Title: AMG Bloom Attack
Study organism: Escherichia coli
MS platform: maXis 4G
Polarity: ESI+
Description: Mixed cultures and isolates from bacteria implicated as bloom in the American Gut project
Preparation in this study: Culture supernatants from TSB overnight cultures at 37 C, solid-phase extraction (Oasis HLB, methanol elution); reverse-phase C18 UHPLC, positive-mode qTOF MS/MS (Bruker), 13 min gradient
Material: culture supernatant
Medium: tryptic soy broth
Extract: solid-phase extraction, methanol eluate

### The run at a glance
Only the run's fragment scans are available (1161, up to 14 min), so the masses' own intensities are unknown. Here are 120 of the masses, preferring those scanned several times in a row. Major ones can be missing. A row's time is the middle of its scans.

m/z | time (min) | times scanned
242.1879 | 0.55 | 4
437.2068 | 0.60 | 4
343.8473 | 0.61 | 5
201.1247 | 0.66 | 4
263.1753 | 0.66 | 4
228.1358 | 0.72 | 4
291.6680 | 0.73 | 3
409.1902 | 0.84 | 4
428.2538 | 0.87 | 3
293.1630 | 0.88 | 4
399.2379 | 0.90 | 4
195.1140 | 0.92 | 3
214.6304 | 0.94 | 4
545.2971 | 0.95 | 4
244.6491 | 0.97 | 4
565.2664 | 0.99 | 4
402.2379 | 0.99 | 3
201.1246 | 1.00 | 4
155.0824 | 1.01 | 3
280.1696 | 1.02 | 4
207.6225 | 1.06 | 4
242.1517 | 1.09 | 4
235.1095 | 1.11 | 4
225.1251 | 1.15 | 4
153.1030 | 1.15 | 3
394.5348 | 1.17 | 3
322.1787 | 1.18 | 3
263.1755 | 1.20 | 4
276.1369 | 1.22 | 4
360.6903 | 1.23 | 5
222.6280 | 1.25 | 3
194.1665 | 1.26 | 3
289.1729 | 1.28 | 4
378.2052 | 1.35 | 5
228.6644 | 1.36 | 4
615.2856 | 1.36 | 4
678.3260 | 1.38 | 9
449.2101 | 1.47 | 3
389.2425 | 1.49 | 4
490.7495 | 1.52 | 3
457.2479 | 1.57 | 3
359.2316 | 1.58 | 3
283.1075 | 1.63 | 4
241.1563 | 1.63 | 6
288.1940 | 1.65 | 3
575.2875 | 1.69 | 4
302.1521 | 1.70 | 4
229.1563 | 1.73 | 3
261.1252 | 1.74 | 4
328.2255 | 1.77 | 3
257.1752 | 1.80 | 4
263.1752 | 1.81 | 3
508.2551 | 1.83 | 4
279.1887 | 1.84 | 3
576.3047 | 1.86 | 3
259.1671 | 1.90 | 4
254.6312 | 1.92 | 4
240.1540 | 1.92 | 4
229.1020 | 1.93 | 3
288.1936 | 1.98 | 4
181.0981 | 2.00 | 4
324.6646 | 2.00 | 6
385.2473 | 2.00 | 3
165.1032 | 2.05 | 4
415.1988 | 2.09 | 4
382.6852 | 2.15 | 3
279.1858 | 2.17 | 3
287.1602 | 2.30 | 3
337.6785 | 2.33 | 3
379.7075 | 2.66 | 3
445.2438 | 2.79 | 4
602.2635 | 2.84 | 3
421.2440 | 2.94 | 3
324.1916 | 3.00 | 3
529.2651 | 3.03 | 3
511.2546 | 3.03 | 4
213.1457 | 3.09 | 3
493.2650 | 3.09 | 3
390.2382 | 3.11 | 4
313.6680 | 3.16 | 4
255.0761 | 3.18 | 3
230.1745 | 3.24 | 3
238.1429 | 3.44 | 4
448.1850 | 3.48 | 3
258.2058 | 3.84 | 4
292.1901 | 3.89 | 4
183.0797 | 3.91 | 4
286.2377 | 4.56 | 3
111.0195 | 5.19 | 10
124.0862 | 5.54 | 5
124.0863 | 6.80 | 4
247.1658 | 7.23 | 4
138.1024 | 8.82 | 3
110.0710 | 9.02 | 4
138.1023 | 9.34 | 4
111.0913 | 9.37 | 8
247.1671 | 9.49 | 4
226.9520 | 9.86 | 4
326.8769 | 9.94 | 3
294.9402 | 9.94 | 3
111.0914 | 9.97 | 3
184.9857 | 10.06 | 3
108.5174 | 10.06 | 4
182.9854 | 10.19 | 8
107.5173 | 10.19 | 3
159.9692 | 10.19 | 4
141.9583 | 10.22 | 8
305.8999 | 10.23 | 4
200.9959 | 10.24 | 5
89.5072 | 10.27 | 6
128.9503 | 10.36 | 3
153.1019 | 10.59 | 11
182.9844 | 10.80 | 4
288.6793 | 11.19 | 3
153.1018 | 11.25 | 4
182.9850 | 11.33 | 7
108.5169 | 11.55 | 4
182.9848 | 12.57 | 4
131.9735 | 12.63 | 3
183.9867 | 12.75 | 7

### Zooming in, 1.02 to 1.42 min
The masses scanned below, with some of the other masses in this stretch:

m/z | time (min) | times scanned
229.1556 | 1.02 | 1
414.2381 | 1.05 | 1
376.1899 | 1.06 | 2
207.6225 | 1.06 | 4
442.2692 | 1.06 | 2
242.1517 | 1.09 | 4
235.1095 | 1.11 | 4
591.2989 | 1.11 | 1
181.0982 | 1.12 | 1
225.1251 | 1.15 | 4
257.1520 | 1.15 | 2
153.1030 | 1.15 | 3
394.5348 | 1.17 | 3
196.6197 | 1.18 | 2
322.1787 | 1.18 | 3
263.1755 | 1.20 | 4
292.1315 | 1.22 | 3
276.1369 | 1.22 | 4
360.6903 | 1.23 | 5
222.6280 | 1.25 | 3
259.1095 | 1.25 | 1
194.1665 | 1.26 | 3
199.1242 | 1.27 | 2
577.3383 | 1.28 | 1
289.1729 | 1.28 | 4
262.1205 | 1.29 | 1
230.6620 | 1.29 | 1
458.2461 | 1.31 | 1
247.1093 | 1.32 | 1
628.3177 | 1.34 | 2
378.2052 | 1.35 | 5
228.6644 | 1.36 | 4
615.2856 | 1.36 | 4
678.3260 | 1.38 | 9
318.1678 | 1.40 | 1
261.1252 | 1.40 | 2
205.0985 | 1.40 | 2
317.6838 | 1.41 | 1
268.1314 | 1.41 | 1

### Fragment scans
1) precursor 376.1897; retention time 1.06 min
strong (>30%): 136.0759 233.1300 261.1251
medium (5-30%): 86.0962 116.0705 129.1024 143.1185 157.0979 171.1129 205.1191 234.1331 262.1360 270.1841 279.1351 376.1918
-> [M+H]+ of C19H25N3O5; probably Pro-Tyr-Pro, O=C(NC(Cc1ccc(O)cc1)C(=O)N1CCCC1C(=O)O)C1CCCN1 or a near isomer. (p = 0.71).
Fragment ions:
86.0962 C5H12N+
116.0705 C5H10NO2+
129.1024 C6H13N2O+
136.0759 C8H10NO+
143.1185 C7H15N2O+
157.0979 C7H13N2O2+
171.1129 C8H15N2O2+
205.1191 C8H17N2O4+
262.1360 C17H16N3+
270.1841 C18H24NO+
279.1351 C14H19N2O4+

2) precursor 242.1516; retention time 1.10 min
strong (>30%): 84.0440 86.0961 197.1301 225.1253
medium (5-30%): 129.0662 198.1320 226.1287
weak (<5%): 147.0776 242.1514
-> Ion formula C11H20N3O3+; adduct and structure open.

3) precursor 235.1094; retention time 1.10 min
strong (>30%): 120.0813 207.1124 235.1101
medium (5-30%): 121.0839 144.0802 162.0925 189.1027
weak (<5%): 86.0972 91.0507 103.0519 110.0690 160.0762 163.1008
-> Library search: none. Candidate ion formulas, none certain: C12H15N2O3+, score 0.65. Top candidate: [M+H]+ of C12H14N2O3. Under C12H15N2O3+: assigned product ions: 207.1124 C11H15N2O2+, 189.1027 C11H13N2O+, 162.0925 C10H12NO+, 160.0762 C10H10NO+, 144.0802 C10H10N+, 120.0813 C8H10N+. Neutral losses: CO to 207.1124.

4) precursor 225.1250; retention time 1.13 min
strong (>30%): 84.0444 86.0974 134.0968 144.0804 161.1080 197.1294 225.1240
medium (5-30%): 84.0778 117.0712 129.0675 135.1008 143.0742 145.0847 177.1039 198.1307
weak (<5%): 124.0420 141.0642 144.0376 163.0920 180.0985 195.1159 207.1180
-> Likely formula C11H16N2O3 ([M+H]+, ion C11H17N2O3+). (p = 0.70).
Chance of each structure for C11H18N2O4 [M+H-H2O]+:
Pyroglutamylleucine, CC(C)CC(NC(=O)C1CCC(=O)N1)C(=O)O (0.17)
CC(C)CC1NC(=O)C(CCC(=O)O)NC1=O (0.06)
3-(5-butan-2-yl-3,6-dioxopiperazin-2-yl)propanoic acid, CCC(C)C1NC(=O)C(CCC(=O)O)NC1=O (0.04)
not listed (0.73)
Fragment ions:
84.0444 C4H6NO+
86.0974 C5H12N+
117.0712 C9H9+
134.0968 C9H12N+
144.0804 C10H10N+
161.1080 C10H13N2+
197.1294 C10H17N2O2+
225.1240 precursor

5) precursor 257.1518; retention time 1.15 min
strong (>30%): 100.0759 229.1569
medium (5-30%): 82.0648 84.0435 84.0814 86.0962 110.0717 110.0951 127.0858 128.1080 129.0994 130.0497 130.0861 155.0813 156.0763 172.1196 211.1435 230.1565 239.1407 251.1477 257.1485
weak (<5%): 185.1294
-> Tentative composition C12H21N2O4+. (p = 0.58).
Fragment ions:
82.0648 C5H8N+
84.0435 C4H6NO+
84.0814 C5H10N+
86.0962 C5H12N+
100.0759 C5H10NO+
110.0951 C7H12N+
127.0858 C6H11N2O+
128.1080 C7H14NO+
130.0497 C5H8NO3+
130.0861 C6H12NO2+
155.0813 C7H11N2O2+
185.1294 C9H17N2O2+
211.1435 C11H19N2O2+
239.1407 C12H19N2O3+
257.1485 precursor

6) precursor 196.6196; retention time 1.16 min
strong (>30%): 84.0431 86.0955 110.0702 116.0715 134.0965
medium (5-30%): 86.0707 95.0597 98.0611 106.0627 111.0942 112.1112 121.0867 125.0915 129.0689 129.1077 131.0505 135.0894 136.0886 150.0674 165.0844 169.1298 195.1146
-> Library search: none. Formula: undetermined.

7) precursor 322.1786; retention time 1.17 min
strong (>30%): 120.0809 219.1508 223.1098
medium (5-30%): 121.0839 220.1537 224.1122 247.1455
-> [M+H]+ of C16H23N3O4; probably Val-Phe-Gly, CC(C)C(N)C(=O)NC(Cc1ccccc1)C(=O)NCC(=O)O or a near isomer. (p = 0.79). Class: Polypeptides.
Fragment ions:
120.0809 C8H10N+
219.1508 C13H19N2O+
247.1455 C14H19N2O2+

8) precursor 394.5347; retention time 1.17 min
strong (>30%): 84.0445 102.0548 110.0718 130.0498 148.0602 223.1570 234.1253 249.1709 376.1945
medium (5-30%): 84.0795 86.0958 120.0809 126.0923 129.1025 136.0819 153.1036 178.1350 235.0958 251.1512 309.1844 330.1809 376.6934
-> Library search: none. Formula: undetermined. By mass alone: 126.0923 C7H12NO+, 120.0809 C8H10N+, 102.0548 C4H8NO2+, 86.0958 C5H12N+, 84.0795 C5H10N+, 84.0445 C4H6NO+. Often a marker: 86.0958 (leucine or isoleucine immonium), 84.0795 (lysine or pipecolate immonium), 84.0445 (glutamate or glutamine fragment); isomers are possible.

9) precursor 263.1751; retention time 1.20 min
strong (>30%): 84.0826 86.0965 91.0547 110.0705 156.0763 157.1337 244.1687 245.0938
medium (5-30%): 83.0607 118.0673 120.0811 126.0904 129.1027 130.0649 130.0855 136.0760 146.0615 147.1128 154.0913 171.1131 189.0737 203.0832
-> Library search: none. Formula: undetermined. By mass alone: 120.0811 C8H10N+, 91.0547 C7H7+, 86.0965 C5H12N+, 83.0607 C4H7N2+. Often a marker: 120.0811 (phenylalanine immonium), 91.0547 (benzyl or tropylium), 86.0965 (leucine or isoleucine immonium); isomers are possible.

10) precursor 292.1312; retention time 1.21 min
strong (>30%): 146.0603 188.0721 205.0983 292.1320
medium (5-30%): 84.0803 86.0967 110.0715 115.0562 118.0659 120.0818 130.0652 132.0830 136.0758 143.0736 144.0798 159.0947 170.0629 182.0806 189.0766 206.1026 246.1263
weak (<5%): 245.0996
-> [M+H]+ of C14H17N3O4; probably NC(CO)C(=O)NC(Cc1c[nH]c2ccccc12)C(=O)O or a near isomer. (p = 0.73).
Fragment ions:
84.0803 C5H10N+
86.0967 C5H12N+
110.0715 C5H8N3+
118.0659 C8H8N+
120.0818 C8H10N+
130.0652 C9H8N+
136.0758 C8H10NO+
144.0798 C10H10N+
146.0603 C9H8NO+
182.0806 C9H12NO3+
188.0721 C11H10NO2+
205.0983 C11H13N2O2+

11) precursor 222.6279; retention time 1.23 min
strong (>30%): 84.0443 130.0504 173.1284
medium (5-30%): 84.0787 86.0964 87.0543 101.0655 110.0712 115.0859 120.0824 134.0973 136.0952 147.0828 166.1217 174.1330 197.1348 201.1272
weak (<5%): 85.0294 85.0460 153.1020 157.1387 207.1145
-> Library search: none. Formula: undetermined.

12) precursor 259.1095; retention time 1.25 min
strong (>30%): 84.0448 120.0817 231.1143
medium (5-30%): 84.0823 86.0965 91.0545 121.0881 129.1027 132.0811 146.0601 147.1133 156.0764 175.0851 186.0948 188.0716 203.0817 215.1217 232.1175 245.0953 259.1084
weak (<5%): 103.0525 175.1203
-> Tentative composition C14H15N2O3+. (p = 0.64).
Fragment ions:
84.0448 C4H6NO+
91.0545 C7H7+
103.0525 C8H7+
120.0817 C8H10N+
132.0811 C9H10N+
146.0601 C9H8NO+
175.0851 C10H11N2O+
188.0716 C11H10NO2+
203.0817 C11H11N2O2+
231.1143 C13H15N2O2+
259.1084 precursor

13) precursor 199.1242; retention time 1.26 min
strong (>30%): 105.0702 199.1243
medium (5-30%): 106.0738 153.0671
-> [M]+ of C13H15N2; best candidate, uncertain: 1-[(3-methylphenyl)methyl]pyridin-1-ium-2-amine, Cc1cccc(C[n+]2ccccc2N)c1. (p = 0.65).
Chance of each structure:
1-[(3-methylphenyl)methyl]pyridin-1-ium-2-amine, Cc1cccc(C[n+]2ccccc2N)c1 as [M]+ (0.65)
1-[(3-methylphenyl)methyl]pyridin-4-imine, Cc1cccc(Cn2ccc(=N)cc2)c1 as [M]+ (0.10)
not listed (0.25)
Fragment ions:
105.0702 C8H9+
199.1243 precursor

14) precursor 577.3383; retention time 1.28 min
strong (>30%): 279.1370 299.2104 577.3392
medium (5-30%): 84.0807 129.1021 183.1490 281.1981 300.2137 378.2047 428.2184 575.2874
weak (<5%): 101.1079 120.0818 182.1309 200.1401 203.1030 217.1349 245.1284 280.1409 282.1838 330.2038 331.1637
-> Likely formula C28H44N6O7 ([M+H]+, ion C28H45N6O7+). (p = 0.80).
Fragment ions:
84.0807 C5H10N+
101.1079 C5H13N2+
120.0818 C8H10N+
129.1021 C6H13N2O+
183.1490 C10H19N2O+
217.1349 C13H17N2O+
245.1284 C14H17N2O2+
282.1838 C19H24NO+
299.2104 C19H27N2O+
378.2047 C19H28N3O5+
428.2184 C23H30N3O5+
577.3392 precursor

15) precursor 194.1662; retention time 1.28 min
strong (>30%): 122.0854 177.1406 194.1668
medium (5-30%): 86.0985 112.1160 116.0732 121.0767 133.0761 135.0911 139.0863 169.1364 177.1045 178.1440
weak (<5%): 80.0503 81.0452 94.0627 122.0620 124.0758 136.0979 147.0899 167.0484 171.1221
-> Ion formula C11H20N3+; adduct and structure open. A better scan would help confirm this.

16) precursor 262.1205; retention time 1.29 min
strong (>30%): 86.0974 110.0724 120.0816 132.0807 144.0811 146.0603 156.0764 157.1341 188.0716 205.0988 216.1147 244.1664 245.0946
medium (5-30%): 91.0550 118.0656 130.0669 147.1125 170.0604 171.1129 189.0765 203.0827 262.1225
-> [M+H]+ of C13H15N3O3; a weak lead is Glycyl-tryptophan, NCC(=O)NC(Cc1c[nH]c2ccccc12)C(=O)O or something close to it. (p = 0.65).
Fragment ions:
86.0974 C5H12N+
91.0550 C7H7+
118.0656 C8H8N+
120.0816 C8H10N+
132.0807 C9H10N+
144.0811 C10H10N+
146.0603 C9H8NO+
156.0764 C6H10N3O2+
170.0604 C11H8NO+
188.0716 C11H10NO2+
203.0827 C11H11N2O2+
205.0988 C11H13N2O2+
216.1147 C12H14N3O+

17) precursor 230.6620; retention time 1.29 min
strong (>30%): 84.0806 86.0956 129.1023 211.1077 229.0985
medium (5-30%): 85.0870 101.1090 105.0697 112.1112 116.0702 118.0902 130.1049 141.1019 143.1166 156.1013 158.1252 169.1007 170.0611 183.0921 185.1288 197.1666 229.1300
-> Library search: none. Formula: undetermined.

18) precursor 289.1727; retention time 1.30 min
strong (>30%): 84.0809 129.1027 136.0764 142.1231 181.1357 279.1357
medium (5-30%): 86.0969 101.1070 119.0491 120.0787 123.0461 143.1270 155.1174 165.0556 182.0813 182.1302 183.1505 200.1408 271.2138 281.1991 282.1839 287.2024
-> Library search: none. Formula: undetermined. By mass alone: 101.1070 C5H13N2+, 86.0969 C5H12N+, 84.0809 C5H10N+. Often a marker: 84.0809 (lysine or pipecolate immonium); isomers are possible.

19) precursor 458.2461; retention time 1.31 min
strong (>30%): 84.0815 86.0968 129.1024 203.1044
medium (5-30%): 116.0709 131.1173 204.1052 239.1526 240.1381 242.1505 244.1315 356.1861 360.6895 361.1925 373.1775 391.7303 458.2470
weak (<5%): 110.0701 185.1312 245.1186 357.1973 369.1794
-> Tentative composition C24H33N4O5+. The selected precursor is its M+1 isotope peak. (p = 0.62)

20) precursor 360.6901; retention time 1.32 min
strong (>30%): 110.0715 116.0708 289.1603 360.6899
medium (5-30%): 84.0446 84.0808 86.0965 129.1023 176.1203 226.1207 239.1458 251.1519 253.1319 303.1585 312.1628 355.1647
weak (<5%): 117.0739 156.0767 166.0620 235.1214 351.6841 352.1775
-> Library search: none. Formula: undetermined. By mass alone: 116.0708 C5H10NO2+, 86.0965 C5H12N+, 84.0808 C5H10N+, 84.0446 C4H6NO+. Often a marker: 84.0808 (lysine or pipecolate immonium); isomers are possible.

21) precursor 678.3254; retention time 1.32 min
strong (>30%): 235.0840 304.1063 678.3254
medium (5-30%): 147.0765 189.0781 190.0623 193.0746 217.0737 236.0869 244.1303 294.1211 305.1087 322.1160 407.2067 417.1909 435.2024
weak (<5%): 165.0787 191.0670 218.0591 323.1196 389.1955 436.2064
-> Tentative composition C29H44N9O10+. (p = 0.84).
Fragment ions:
147.0765 C5H11N2O3+
193.0746 C13H9N2+
678.3254 precursor

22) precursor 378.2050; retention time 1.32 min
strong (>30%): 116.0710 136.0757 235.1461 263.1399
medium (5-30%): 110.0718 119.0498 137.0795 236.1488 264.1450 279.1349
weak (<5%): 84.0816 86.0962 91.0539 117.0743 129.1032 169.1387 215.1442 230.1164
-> Likely formula C19H27N3O5 ([M+H]+, ion C19H28N3O5+). (p = 0.95).
Chance of each structure for C19H27N3O5 [M+H]+:
Val-Tyr-Pro, CC(C)C(N)C(=O)NC(Cc1ccc(O)cc1)C(=O)N1CCCC1C(=O)O (0.27)
Tyr-Val-Pro, CC(C)C(NC(=O)C(N)Cc1ccc(O)cc1)C(=O)N1CCCC1C(=O)O (0.20)
not listed (0.53)
Fragment ions:
86.0962 C5H12N+
91.0539 C7H7+
110.0718 C5H8N3+
116.0710 C5H10NO2+
119.0498 C8H7O+
136.0757 C8H10NO+
235.1461 C18H19+
263.1399 C14H19N2O3+
279.1349 C14H19N2O4+

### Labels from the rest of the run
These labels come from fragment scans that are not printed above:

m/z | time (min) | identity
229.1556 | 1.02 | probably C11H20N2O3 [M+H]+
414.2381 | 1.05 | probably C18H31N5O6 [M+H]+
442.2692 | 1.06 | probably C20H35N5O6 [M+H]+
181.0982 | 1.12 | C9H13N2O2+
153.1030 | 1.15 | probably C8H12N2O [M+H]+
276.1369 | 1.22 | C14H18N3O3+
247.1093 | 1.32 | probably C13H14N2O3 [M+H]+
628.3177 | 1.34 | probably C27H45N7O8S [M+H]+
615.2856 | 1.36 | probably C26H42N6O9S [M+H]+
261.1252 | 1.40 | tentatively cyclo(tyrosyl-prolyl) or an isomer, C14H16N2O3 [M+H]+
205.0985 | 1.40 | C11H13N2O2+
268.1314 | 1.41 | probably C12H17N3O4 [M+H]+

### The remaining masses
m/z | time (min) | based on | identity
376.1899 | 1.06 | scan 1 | likely Pro-Tyr-Pro or an isomer, C19H25N3O5 [M+H]+
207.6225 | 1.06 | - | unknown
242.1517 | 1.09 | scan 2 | probably C11H20N3O3+
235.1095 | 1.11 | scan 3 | unknown
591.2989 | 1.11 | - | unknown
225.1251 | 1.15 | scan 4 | probably C11H16N2O3 [M+H]+
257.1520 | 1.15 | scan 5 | tentatively C12H21N2O4+
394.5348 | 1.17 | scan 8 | unknown
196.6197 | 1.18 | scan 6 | unknown
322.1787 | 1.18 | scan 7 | likely Val-Phe-Gly or an isomer, C16H23N3O4 [M+H]+
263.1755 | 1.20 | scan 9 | unknown
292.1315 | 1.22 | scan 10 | likely NC(CO)C(=O)NC(Cc1c[nH]c2ccccc12)C(=O)O or an isomer, C14H17N3O4 [M+H]+
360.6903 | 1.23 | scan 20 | unknown
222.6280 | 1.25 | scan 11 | unknown
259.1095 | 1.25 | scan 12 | tentatively C14H15N2O3+
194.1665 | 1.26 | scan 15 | probably C11H20N3+
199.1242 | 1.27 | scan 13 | tentatively 1-[(3-methylphenyl)methyl]pyridin-1-ium-2-amine, C13H15N2 [M]+
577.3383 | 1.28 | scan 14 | probably C28H44N6O7 [M+H]+
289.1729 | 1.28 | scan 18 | unknown
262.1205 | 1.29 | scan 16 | tentatively Glycyl-tryptophan or an isomer, C13H15N3O3 [M+H]+
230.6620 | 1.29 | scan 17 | unknown
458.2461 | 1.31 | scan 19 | perhaps an isotope peak of C24H33N4O5+
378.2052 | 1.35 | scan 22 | probably C19H27N3O5 [M+H]+
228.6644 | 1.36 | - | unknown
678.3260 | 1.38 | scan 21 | tentatively C29H44N9O10+
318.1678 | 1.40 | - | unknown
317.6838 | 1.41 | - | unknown